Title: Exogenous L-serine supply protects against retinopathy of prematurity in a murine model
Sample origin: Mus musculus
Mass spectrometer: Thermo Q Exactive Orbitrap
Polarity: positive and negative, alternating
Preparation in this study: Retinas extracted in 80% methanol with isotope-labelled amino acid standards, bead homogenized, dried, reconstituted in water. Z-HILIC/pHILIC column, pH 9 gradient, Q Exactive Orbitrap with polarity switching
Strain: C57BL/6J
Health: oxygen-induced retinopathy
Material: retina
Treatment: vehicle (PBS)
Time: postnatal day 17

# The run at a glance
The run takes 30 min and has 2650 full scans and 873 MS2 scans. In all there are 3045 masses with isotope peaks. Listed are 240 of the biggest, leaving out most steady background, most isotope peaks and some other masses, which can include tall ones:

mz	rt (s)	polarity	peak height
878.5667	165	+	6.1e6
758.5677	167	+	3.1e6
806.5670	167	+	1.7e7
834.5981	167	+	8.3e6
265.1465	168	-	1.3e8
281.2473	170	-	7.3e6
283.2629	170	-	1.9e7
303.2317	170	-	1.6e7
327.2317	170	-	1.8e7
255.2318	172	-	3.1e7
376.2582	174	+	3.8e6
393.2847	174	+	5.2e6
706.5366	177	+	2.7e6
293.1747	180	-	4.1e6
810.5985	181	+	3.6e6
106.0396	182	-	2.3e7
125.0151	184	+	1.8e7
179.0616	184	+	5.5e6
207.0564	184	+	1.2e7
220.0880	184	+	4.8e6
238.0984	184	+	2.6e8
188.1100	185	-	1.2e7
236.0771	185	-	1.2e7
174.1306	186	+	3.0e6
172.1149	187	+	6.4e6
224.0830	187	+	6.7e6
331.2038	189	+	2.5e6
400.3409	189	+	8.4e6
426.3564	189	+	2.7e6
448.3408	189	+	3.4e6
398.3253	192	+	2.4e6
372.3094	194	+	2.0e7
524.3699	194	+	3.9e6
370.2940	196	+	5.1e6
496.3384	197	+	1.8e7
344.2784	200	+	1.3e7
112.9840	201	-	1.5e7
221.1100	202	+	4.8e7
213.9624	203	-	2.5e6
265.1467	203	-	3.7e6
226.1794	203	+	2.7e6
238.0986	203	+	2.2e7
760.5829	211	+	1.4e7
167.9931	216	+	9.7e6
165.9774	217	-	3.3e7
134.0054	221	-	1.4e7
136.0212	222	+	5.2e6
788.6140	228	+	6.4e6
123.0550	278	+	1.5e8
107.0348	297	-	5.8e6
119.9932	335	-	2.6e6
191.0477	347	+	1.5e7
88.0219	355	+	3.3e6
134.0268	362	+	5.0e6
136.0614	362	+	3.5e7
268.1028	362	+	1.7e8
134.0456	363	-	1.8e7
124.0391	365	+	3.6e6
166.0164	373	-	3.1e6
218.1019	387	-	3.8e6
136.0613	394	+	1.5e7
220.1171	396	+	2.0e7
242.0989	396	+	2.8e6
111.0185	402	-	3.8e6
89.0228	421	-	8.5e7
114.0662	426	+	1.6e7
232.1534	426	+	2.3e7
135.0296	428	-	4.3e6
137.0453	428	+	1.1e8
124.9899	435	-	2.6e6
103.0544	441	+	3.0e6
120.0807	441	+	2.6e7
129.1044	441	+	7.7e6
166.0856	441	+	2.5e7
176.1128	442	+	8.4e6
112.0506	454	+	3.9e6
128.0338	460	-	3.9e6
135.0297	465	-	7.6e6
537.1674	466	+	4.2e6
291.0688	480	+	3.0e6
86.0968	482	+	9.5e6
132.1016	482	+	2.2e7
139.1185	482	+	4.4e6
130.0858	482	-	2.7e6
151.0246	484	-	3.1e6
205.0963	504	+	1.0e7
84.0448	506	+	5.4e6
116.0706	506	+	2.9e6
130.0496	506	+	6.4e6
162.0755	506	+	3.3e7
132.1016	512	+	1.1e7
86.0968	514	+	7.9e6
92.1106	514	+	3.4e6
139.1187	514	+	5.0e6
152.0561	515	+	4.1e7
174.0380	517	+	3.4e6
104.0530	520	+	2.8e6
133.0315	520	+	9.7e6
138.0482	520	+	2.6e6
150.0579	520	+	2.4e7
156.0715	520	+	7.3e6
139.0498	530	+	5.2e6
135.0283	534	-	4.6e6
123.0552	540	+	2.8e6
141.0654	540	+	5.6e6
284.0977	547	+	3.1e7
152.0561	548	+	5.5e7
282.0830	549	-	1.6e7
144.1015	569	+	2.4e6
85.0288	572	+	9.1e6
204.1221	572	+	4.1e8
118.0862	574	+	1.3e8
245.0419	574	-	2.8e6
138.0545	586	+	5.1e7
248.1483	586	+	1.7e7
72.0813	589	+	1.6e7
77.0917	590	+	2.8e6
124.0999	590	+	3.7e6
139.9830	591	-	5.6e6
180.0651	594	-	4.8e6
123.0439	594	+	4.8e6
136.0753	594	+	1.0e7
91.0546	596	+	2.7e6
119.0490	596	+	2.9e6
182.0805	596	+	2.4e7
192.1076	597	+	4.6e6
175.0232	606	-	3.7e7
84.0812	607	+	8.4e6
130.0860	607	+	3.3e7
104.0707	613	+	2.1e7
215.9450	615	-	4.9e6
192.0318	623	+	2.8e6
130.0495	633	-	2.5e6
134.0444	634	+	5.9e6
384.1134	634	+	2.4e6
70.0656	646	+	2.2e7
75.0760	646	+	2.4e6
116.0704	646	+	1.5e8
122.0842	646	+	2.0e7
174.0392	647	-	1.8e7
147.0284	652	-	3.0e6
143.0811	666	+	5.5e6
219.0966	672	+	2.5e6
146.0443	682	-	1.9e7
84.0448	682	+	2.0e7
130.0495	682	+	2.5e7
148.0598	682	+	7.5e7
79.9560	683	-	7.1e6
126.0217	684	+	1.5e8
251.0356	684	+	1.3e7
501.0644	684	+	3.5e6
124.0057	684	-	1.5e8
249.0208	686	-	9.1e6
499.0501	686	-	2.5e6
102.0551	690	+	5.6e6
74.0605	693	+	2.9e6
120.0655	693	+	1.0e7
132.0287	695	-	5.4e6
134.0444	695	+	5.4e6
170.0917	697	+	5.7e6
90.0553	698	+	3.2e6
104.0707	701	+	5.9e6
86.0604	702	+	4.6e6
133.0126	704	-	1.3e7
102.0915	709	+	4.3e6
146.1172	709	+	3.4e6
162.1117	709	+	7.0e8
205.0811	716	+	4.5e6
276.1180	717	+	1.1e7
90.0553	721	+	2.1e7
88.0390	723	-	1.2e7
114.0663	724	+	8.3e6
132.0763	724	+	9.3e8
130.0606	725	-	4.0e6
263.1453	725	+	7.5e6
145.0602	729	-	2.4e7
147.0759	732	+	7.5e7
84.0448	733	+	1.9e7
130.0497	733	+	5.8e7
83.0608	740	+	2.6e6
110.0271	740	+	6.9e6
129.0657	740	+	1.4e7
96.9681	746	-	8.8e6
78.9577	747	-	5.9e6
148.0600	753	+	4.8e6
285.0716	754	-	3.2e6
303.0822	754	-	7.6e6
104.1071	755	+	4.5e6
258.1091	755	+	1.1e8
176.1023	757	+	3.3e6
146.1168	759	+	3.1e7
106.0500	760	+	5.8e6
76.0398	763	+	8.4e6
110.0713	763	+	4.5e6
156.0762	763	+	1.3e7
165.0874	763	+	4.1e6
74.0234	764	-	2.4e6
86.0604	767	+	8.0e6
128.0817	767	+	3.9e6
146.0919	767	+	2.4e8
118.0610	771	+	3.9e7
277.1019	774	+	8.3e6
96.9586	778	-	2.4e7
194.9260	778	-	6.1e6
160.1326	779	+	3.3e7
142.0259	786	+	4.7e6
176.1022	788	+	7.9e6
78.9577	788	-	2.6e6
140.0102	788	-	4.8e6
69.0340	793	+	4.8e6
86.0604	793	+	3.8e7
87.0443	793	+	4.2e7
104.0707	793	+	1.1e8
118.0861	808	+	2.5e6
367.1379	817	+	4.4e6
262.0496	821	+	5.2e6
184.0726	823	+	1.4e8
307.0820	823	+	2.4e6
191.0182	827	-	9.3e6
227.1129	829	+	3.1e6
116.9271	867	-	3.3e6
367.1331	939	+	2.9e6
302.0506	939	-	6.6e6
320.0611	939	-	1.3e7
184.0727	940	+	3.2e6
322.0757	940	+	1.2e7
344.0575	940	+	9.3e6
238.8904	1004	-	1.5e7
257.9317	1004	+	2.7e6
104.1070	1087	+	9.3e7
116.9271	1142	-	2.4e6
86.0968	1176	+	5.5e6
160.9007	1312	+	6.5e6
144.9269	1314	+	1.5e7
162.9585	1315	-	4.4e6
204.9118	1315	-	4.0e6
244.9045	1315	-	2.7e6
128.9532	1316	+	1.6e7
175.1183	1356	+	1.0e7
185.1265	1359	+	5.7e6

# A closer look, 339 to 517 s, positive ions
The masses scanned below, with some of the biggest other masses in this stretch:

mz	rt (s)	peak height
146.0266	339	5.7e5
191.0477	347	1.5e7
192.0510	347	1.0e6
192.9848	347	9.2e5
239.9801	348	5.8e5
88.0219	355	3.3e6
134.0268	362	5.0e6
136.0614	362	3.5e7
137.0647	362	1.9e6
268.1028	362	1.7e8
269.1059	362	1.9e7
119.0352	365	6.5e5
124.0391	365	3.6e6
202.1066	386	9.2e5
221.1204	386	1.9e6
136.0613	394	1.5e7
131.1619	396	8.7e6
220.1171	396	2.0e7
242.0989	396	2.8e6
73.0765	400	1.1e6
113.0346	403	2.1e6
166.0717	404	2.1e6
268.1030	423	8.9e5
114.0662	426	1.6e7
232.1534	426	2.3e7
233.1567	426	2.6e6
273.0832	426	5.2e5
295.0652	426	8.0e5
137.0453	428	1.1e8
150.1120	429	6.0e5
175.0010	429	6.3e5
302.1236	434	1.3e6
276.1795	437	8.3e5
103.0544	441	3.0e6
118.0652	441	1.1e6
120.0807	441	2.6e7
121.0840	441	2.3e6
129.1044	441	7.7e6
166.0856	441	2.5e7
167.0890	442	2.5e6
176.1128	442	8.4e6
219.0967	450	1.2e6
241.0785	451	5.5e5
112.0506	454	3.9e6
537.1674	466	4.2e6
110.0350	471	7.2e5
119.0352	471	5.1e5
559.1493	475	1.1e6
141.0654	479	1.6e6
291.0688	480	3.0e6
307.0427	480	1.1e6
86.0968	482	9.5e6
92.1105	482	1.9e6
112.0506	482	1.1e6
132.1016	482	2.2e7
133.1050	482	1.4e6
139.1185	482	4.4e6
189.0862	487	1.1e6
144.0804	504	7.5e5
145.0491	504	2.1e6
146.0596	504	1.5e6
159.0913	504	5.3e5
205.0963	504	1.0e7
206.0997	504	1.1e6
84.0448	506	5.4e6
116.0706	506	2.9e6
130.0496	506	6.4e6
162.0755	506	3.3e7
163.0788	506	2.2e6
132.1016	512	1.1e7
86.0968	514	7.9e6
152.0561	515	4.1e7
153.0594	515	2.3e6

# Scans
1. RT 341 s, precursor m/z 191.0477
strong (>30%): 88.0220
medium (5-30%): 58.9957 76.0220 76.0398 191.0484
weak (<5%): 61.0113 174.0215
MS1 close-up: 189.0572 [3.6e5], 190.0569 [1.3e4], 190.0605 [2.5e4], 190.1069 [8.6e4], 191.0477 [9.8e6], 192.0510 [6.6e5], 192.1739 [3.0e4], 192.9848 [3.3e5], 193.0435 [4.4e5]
Ion C6H11N2O3S+, likely [M+H]+ of C6H10N2O3S; structure open. Estimated probability 1.00.
Assigned peaks: m/z 58.9957 C2H3S+; m/z 76.0220 C2H6NS+; m/z 76.0398 C2H6NO2+; m/z 88.0220 C3H6NS+; m/z 174.0215 C6H8NO3S+ loss of NH3; m/z 191.0484 precursor
Ranked candidates for C6H10N2O3S [M+H]+: 2-[[(4R)-1,3-thiazolidine-4-carbonyl]amino]acetic acid, O=C(O)CNC(=O)C1CSCN1 (in silico): 0.19; something else: 0.81

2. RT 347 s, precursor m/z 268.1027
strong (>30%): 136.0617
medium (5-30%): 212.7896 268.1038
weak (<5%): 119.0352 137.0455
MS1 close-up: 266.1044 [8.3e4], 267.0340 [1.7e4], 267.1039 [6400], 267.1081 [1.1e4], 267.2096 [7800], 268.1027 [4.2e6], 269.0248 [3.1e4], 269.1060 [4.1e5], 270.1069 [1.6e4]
Level 2: Adenosine | C10H13N5O4 | [M+H]+ | Nc1ncnc2c1ncn2C1OC(CO)C(O)C1O. Belongs to Nucleosides, nucleotides, and analogues > Purine nucleosides.
Assigned peaks: m/z 119.0352 C5H3N4+; m/z 136.0617 C5H6N5+ protonated adenine; m/z 137.0455 C5H5N4O+; m/z 268.1038 precursor

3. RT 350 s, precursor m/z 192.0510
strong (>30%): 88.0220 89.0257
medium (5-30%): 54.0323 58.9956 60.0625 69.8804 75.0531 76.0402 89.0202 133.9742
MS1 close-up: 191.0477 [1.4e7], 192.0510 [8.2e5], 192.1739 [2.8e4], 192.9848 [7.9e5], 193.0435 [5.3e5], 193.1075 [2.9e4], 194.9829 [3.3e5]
Ion C6H11N2O3S+, likely [M+H]+ of C6H10N2O3S; structure open. Estimated probability 0.93. Class: Carboxylic acids and derivatives. The selected precursor is its M+1 isotope peak.

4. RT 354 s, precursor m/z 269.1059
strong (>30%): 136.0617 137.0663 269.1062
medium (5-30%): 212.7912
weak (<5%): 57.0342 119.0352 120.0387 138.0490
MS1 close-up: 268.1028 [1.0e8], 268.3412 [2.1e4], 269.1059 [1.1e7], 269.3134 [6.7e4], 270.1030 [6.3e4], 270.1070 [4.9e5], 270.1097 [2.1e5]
Best ion formula, uncertain: C10H14N5O4+. The selected precursor is its M+1 isotope peak. Estimated probability 0.69.

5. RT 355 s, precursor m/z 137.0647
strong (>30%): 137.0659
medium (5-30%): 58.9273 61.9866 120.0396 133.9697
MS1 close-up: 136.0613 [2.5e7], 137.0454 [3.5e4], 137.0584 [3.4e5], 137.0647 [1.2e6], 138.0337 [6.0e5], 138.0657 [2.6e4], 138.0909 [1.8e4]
Best ion formula, uncertain: C5H6N5+. The selected precursor is its M+1 isotope peak.

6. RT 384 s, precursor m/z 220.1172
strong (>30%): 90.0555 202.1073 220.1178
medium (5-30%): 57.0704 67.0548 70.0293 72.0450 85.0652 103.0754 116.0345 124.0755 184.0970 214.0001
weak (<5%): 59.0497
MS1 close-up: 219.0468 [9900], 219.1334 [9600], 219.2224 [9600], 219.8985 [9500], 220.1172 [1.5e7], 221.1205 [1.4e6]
[M+H]+, C9H17NO5, CC(C)(CO)C(O)C(=O)NCCC(=O)O, pantothenic acid [level 2].
Assigned peaks: m/z 57.0704 C4H9+; m/z 59.0497 C3H7O+; m/z 67.0548 C5H7+; m/z 70.0293 C3H4NO+; m/z 72.0450 C3H6NO+; m/z 85.0652 C5H9O+; m/z 90.0555 C3H8NO2+; m/z 103.0754 C5H11O2+; m/z 116.0345 C4H6NO3+; m/z 124.0755 C7H10NO+; m/z 184.0970 C9H14NO3+ loss of 2 H2O; m/z 202.1073 C9H16NO4+ loss of H2O; m/z 220.1178 precursor

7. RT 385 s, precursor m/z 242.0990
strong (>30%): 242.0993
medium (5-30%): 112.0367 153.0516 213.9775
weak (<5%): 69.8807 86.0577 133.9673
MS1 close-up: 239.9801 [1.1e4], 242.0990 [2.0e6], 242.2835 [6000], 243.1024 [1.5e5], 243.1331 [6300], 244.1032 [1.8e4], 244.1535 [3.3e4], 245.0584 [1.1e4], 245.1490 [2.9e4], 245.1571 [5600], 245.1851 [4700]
Comes out with scan 6, and together they fit one molecule, C9H17NO5, as [M+H]+ there and [M+Na]+ here. So this ion is probably C9H17NNaO5+.

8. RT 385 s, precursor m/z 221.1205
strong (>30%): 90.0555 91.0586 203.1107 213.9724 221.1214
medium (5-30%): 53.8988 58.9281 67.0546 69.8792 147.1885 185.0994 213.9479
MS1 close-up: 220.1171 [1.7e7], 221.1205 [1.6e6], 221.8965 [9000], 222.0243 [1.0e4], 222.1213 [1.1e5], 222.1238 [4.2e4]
Ion formula C9H18NO5+; adduct and structure open. The selected precursor is its M+1 isotope peak.

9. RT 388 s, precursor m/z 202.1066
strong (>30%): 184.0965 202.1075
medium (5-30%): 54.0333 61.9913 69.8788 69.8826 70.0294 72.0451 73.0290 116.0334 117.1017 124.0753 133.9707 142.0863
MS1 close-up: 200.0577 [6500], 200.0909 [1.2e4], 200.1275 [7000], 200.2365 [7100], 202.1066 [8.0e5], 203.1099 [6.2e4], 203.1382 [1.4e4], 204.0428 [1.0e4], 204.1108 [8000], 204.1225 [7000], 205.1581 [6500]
Ion formula C9H16NO4+; adduct and structure open. Estimated probability 0.97.
Assigned peaks: m/z 54.0333 C3H4N+; m/z 70.0294 C3H4NO+; m/z 72.0451 C3H6NO+; m/z 73.0290 C3H5O2+; m/z 116.0334 C4H6NO3+ loss of C5H10O; m/z 124.0753 C7H10NO+ loss of C2H6O3; m/z 142.0863 C7H12NO2+ loss of C2H4O2; m/z 184.0965 C9H14NO3+ loss of H2O; m/z 202.1075 precursor

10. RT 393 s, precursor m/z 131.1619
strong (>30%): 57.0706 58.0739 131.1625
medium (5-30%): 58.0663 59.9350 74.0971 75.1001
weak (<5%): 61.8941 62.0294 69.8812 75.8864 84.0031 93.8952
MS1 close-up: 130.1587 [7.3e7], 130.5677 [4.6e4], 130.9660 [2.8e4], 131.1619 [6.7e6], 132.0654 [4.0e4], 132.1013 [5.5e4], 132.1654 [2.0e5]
Ion formula C8H20N+; adduct and structure open. The selected precursor is its M+1 isotope peak.

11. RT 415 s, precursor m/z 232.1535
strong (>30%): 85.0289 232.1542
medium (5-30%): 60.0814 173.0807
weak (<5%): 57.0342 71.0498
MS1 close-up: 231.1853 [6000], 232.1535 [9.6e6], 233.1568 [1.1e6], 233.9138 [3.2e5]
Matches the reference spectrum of CAR 4:0: C11H22NO4, ion [M]+. Compound class: acylcarnitine.
Assigned peaks: m/z 57.0342 C3H5O+; m/z 60.0814 C3H10N+; m/z 71.0498 C4H7O+; m/z 85.0289 C4H5O2+; m/z 173.0807 C8H13O4+ loss of C3H9N; m/z 232.1542 precursor

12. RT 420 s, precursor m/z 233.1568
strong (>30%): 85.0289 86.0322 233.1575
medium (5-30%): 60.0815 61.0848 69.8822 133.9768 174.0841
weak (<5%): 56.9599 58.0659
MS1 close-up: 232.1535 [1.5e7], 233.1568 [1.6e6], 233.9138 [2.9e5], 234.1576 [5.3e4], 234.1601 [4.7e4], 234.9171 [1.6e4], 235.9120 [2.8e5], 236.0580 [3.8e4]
Ion formula C11H22NO4+; adduct and structure open. Estimated probability 0.98. Class: Fatty Acyls. The selected precursor is its M+1 isotope peak.

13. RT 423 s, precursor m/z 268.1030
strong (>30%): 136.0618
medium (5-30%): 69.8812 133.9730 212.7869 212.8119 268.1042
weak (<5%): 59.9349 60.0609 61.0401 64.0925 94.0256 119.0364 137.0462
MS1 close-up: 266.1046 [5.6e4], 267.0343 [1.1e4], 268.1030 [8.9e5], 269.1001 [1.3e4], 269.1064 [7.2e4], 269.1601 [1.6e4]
Tentatively Adenosine, Nc1ncnc2c1ncn2C1OC(CO)C(O)C1O or a related isomer (C10H13N5O4, [M+H]+). Estimated probability 0.56. Class: Purine nucleosides.
Assigned peaks: m/z 136.0618 C5H6N5+; m/z 137.0462 C5H5N4O+; m/z 268.1042 precursor
Ranked candidates for C10H13N5O4 [M+H]+: Adenosine, Nc1ncnc2c1ncn2C1OC(CO)C(O)C1O: 0.26; 2-(6-aminopurin-9-yl)-5-methoxyoxolane-3,4-diol, COC1OC(n2cnc3c(N)ncnc32)C(O)C1O: 0.09; 2-(hydroxymethyl)-5-(2-imino-1H-purin-9-yl)oxolane-3,4-diol, N=c1nc2c(c[nH]1)ncn2C1OC(CO)C(O)C1O: 0.03; something else: 0.62

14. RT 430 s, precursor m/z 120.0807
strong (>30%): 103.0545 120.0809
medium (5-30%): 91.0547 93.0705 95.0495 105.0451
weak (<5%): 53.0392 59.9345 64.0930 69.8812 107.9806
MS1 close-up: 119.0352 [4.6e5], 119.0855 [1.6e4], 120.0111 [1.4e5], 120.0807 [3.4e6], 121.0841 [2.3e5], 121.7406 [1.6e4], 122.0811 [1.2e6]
Ion formula C8H10N+; adduct and structure open. Estimated probability 1.00.
Assigned peaks: m/z 53.0392 C4H5+ loss of C4H5N; m/z 91.0547 C7H7+ loss of CH3N; m/z 93.0705 C7H9+ loss of HCN; m/z 103.0545 C8H7+ loss of NH3; m/z 120.0809 precursor

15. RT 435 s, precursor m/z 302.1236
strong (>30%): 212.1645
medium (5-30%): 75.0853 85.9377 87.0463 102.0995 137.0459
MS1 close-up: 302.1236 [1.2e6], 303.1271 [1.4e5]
Ranked ion formulas (unconfirmed): C14H24NO2S2+, score 0.18.

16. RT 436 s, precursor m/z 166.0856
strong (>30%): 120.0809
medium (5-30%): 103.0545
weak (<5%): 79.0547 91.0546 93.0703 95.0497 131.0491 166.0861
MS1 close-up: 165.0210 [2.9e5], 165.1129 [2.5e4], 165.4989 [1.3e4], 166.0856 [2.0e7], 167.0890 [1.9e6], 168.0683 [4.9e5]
[M+H]+, C9H11NO2, NC(Cc1ccccc1)C(=O)O, Phenylalanine [level 2].
Assigned peaks: m/z 79.0547 C6H7+ loss of C3H5NO2; m/z 91.0546 C7H7+ loss of C2H5NO2; m/z 93.0703 C7H9+ loss of C2H3NO2; m/z 103.0545 C8H7+ loss of CH5NO2; m/z 120.0809 C8H10N+ loss of CH2O2; m/z 131.0491 C9H7O+ loss of H2O + NH3; m/z 166.0861 precursor

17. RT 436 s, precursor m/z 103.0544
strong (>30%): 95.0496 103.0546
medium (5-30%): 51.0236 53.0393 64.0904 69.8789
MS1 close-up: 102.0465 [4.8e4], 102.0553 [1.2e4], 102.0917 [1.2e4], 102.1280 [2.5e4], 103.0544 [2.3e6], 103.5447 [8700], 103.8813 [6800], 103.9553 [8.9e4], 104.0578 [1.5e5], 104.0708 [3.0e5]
Comes out with scan 16, which has this ion among its fragments, so it may be a piece formed before the scan. Going by this scan only: Ion formula C8H7+; adduct and structure open. May be an in-source fragment.

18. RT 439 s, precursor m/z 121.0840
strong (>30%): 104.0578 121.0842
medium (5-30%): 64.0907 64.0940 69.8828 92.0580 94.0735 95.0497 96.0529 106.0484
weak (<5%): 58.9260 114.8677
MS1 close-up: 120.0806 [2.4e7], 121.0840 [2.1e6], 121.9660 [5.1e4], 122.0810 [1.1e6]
Best ion formula, uncertain: C8H10N+. The selected precursor is its M+1 isotope peak.

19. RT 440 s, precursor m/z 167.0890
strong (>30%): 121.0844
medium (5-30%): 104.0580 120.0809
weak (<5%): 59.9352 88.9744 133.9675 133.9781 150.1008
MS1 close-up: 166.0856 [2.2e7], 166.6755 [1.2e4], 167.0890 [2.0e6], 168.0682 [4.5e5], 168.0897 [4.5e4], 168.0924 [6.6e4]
Ion formula C9H12NO2+; adduct and structure open. The selected precursor is its M+1 isotope peak.

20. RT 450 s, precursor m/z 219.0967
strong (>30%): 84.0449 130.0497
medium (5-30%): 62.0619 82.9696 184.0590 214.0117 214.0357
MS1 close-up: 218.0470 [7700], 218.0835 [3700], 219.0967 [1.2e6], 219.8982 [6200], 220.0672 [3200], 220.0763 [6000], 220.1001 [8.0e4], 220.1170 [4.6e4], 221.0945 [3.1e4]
Ion C8H15N2O5+, likely [M+H]+ of C8H14N2O5; structure open. This scan alone may not settle the call. Estimated probability 0.91.
Assigned peaks: m/z 84.0449 C4H6NO+; m/z 130.0497 C5H8NO3+ loss of C3H7NO2
Ranked candidates for C8H14N2O5 [M+H]+: N-lactoylglutamine, CC(O)C(=O)NC(CCC(N)=O)C(=O)O: 0.45; something else: 0.55

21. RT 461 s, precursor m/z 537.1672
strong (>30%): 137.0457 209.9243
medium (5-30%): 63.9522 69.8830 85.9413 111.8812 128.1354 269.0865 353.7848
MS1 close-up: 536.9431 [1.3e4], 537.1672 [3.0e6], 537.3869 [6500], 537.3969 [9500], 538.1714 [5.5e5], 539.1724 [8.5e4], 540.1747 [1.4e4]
Ion formula C20H25N8O10+; adduct and structure open. This scan alone may not settle the call. Estimated probability 0.96.
Assigned peaks: m/z 137.0457 C5H5N4O+; m/z 269.0865 C9H17O9+

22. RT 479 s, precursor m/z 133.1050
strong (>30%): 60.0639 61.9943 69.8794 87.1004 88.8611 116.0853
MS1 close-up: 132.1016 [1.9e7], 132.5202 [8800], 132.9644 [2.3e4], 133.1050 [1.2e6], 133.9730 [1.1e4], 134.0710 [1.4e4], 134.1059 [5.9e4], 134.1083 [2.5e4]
Best ion formula, uncertain: C6H14NO2+. The selected precursor is its M+1 isotope peak.

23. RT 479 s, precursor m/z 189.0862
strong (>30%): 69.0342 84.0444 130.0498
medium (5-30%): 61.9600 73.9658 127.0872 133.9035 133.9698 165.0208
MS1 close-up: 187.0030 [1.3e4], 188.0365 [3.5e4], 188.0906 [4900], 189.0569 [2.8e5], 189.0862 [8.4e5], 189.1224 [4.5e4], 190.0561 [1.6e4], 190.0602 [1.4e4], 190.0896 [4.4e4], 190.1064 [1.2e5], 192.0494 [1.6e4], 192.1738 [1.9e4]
Ion formula C7H13N2O4+; adduct and structure open. Estimated probability 0.99. Class: Carboxylic acids and derivatives.
Assigned peaks: m/z 69.0342 C4H5O+; m/z 84.0444 C4H6NO+; m/z 127.0872 C6H11N2O+ loss of CH2O3; m/z 130.0498 C5H8NO3+ loss of C2H5NO
Ranked candidates for C7H12N2O4 [M+H]+: Aceglutamide, CC(=O)NC(CCC(N)=O)C(=O)O: 0.35; 5-acetamido-2-amino-5-oxopentanoic acid, CC(=O)NC(=O)CCC(N)C(=O)O: 0.03; something else: 0.62

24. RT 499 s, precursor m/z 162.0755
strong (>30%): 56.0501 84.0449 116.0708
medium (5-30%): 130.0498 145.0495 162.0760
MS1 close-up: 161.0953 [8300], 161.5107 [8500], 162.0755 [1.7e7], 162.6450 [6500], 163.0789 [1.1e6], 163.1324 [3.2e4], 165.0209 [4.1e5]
[M+H]+ of Glutamic acid gamma methyl ester (C6H11NO4); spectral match. COC(=O)CCC(N)C(=O)O.
Assigned peaks: m/z 56.0501 C3H6N+; m/z 84.0449 C4H6NO+ loss of C2H6O3; m/z 116.0708 C5H10NO2+ loss of CH2O2; m/z 130.0498 C5H8NO3+ loss of CH4O; m/z 145.0495 C6H9O4+ loss of NH3; m/z 162.0760 precursor

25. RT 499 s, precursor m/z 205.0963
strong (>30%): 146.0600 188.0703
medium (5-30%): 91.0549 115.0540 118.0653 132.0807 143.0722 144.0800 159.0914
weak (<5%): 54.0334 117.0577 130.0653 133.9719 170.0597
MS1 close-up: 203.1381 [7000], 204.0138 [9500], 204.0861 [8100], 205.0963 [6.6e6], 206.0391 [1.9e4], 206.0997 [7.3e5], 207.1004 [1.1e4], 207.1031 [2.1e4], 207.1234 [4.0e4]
[M+H]+ of Tryptophan (C11H12N2O2); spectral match. NC(Cc1c[nH]c2ccccc12)C(=O)O.
Assigned peaks: m/z 91.0549 C7H7+; m/z 115.0540 C9H7+ loss of C2H6N2O2; m/z 118.0653 C8H8N+ loss of C3H5NO2; m/z 130.0653 C9H8N+ indolylmethyl (quinolinium); m/z 132.0807 C9H10N+ loss of C2H3NO2; m/z 144.0800 C10H10N+ loss of CH3NO2; m/z 146.0600 C9H8NO+ loss of C2H5NO; m/z 159.0914 C10H11N2+ tryptophan immonium; m/z 170.0597 C11H8NO+ loss of H2O + NH3; m/z 188.0703 C11H10NO2+ loss of NH3

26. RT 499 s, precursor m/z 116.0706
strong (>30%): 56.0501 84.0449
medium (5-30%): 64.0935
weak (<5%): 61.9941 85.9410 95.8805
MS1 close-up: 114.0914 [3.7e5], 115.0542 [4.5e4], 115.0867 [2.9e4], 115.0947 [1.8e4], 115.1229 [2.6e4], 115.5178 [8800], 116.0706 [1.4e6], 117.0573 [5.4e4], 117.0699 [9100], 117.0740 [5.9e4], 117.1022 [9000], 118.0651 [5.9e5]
Appears at about the same time as scan 24, whose fragments include this mass, so it may be a piece formed before the scan. From this scan alone: Best ion formula, uncertain: C5H10NO2+. May be an in-source fragment. Estimated probability 0.72.
Assigned peaks: m/z 56.0501 C3H6N+ loss of C2H4O2; m/z 84.0449 C4H6NO+ loss of CH4O

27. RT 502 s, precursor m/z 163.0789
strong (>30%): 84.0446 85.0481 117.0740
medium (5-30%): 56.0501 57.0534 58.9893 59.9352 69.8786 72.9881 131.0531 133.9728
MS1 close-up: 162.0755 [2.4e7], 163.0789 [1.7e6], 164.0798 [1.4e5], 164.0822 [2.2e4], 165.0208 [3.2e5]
Ion formula C6H12NO4+; adduct and structure open. The selected precursor is its M+1 isotope peak.

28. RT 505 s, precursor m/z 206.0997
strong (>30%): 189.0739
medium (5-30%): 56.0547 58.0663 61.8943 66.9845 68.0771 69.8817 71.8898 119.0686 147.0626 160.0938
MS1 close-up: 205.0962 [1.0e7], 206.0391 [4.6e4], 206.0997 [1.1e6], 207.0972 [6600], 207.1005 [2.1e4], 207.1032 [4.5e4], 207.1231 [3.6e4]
Ion formula C11H13N2O2+; adduct and structure open. The selected precursor is its M+1 isotope peak.

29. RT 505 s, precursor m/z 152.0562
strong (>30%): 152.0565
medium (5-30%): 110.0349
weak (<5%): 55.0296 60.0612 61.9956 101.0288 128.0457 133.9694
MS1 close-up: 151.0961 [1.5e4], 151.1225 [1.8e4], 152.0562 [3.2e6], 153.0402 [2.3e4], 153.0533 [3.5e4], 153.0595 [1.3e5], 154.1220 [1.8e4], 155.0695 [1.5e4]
Best ion formula, uncertain: C5H6N5O+.

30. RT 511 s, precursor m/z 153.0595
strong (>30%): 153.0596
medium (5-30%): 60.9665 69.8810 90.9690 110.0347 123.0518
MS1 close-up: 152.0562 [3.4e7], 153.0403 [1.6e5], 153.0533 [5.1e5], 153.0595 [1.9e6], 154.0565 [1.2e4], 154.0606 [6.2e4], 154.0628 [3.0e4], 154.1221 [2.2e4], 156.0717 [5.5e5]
Best ion formula, uncertain: C5H6N5O+. The selected precursor is its M+1 isotope peak.

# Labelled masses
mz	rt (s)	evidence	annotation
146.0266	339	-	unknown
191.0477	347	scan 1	probably C6H10N2O3S [M+H]+
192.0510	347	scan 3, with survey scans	probably an isotope peak of 191.0477
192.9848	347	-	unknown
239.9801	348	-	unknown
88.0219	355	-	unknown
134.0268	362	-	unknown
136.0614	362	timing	probably an in-source fragment of the molecule that gives 268.1028 (putatively Adenosine)
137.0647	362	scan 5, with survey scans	probably an isotope peak of 136.0614
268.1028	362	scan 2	putatively Adenosine, C10H13N5O4 [M+H]+
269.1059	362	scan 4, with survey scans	probably an isotope peak of 268.1028
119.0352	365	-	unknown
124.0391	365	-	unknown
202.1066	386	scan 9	C9H16NO4+
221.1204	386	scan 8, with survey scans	probably an isotope peak of 220.1171
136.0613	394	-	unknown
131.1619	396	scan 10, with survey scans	probably an isotope peak of 130.1586
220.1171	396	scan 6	putatively pantothenic acid, C9H17NO5 [M+H]+
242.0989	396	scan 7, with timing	probably [M+Na]+ of the molecule that gives 220.1171 (putatively pantothenic acid)
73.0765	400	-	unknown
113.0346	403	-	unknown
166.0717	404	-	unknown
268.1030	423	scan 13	tentatively Adenosine or an isomer, C10H13N5O4 [M+H]+
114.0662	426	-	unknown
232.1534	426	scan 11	putatively CAR 4:0, C11H22NO4 [M]+
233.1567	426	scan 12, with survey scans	probably an isotope peak of 232.1534
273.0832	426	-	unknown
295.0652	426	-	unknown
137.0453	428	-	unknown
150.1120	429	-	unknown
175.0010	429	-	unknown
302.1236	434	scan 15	unknown
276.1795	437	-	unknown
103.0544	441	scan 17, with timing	C8H7+, probably an in-source fragment of the molecule that gives 166.0856 (putatively Phenylalanine)
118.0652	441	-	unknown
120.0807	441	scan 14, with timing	C8H10N+, probably an in-source fragment of the molecule that gives 166.0856 (putatively Phenylalanine)
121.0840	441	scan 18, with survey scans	probably an isotope peak of 120.0807
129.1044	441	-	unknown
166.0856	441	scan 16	putatively Phenylalanine, C9H11NO2 [M+H]+
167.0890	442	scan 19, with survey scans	probably an isotope peak of 166.0856
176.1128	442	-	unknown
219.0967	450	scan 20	probably C8H14N2O5 [M+H]+
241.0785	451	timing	probably [M+Na]+ of the molecule that gives 219.0967 (C8H14N2O5)
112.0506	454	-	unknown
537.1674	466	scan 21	probably C20H25N8O10+
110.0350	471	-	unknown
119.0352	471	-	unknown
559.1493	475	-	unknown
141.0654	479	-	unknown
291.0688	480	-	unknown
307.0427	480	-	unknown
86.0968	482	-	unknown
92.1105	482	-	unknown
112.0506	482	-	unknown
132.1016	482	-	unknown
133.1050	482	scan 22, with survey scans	probably an isotope peak of 132.1016
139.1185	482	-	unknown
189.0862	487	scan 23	C7H13N2O4+
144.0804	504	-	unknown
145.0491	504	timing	probably [M+H-NH3]+ of the molecule that gives 162.0755 (putatively Glutamic acid gamma methyl ester)
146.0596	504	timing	probably an in-source fragment of the molecule that gives 205.0963 (putatively Tryptophan)
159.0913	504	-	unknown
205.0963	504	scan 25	putatively Tryptophan, C11H12N2O2 [M+H]+
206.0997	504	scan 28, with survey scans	probably an isotope peak of 205.0963
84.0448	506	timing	probably an in-source fragment of the molecule that gives 162.0755 (putatively Glutamic acid gamma methyl ester)
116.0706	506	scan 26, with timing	C5H10NO2+, probably an in-source fragment of the molecule that gives 162.0755 (putatively Glutamic acid gamma methyl ester)
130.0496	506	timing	probably an in-source fragment of the molecule that gives 162.0755 (putatively Glutamic acid gamma methyl ester)
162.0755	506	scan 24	putatively Glutamic acid gamma methyl ester, C6H11NO4 [M+H]+
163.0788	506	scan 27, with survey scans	probably an isotope peak of 162.0755
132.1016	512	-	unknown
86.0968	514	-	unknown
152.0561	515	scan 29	tentatively C5H6N5O+
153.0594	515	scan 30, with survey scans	probably an isotope peak of 150.0579

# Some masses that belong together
- At 362 s, 2 masses probably come from one molecule, putatively Adenosine (C10H13N5O4): 268.1028 [M+H]+ and 136.0614 fragment.
- At 396 s, 2 masses probably come from one molecule, putatively pantothenic acid (C9H17NO5): 220.1171 [M+H]+ and 242.0989 [M+Na]+.
- At 441 s, 3 masses probably come from one molecule, putatively Phenylalanine (C9H11NO2): 166.0856 [M+H]+, 103.0544 fragment and 120.0807 fragment.
- At 450 s, 2 masses probably come from one molecule, C8H14N2O5: 219.0967 [M+H]+ and 241.0785 [M+Na]+.
- At 504 s, 2 masses probably come from one molecule, putatively Tryptophan (C11H12N2O2): 205.0963 [M+H]+ and 146.0596 fragment.
- At 506 s, 5 masses probably come from one molecule, putatively Glutamic acid gamma methyl ester (C6H11NO4): 162.0755 [M+H]+, 145.0491 [M+H-NH3]+, 84.0448 fragment, 116.0706 fragment and 130.0496 fragment.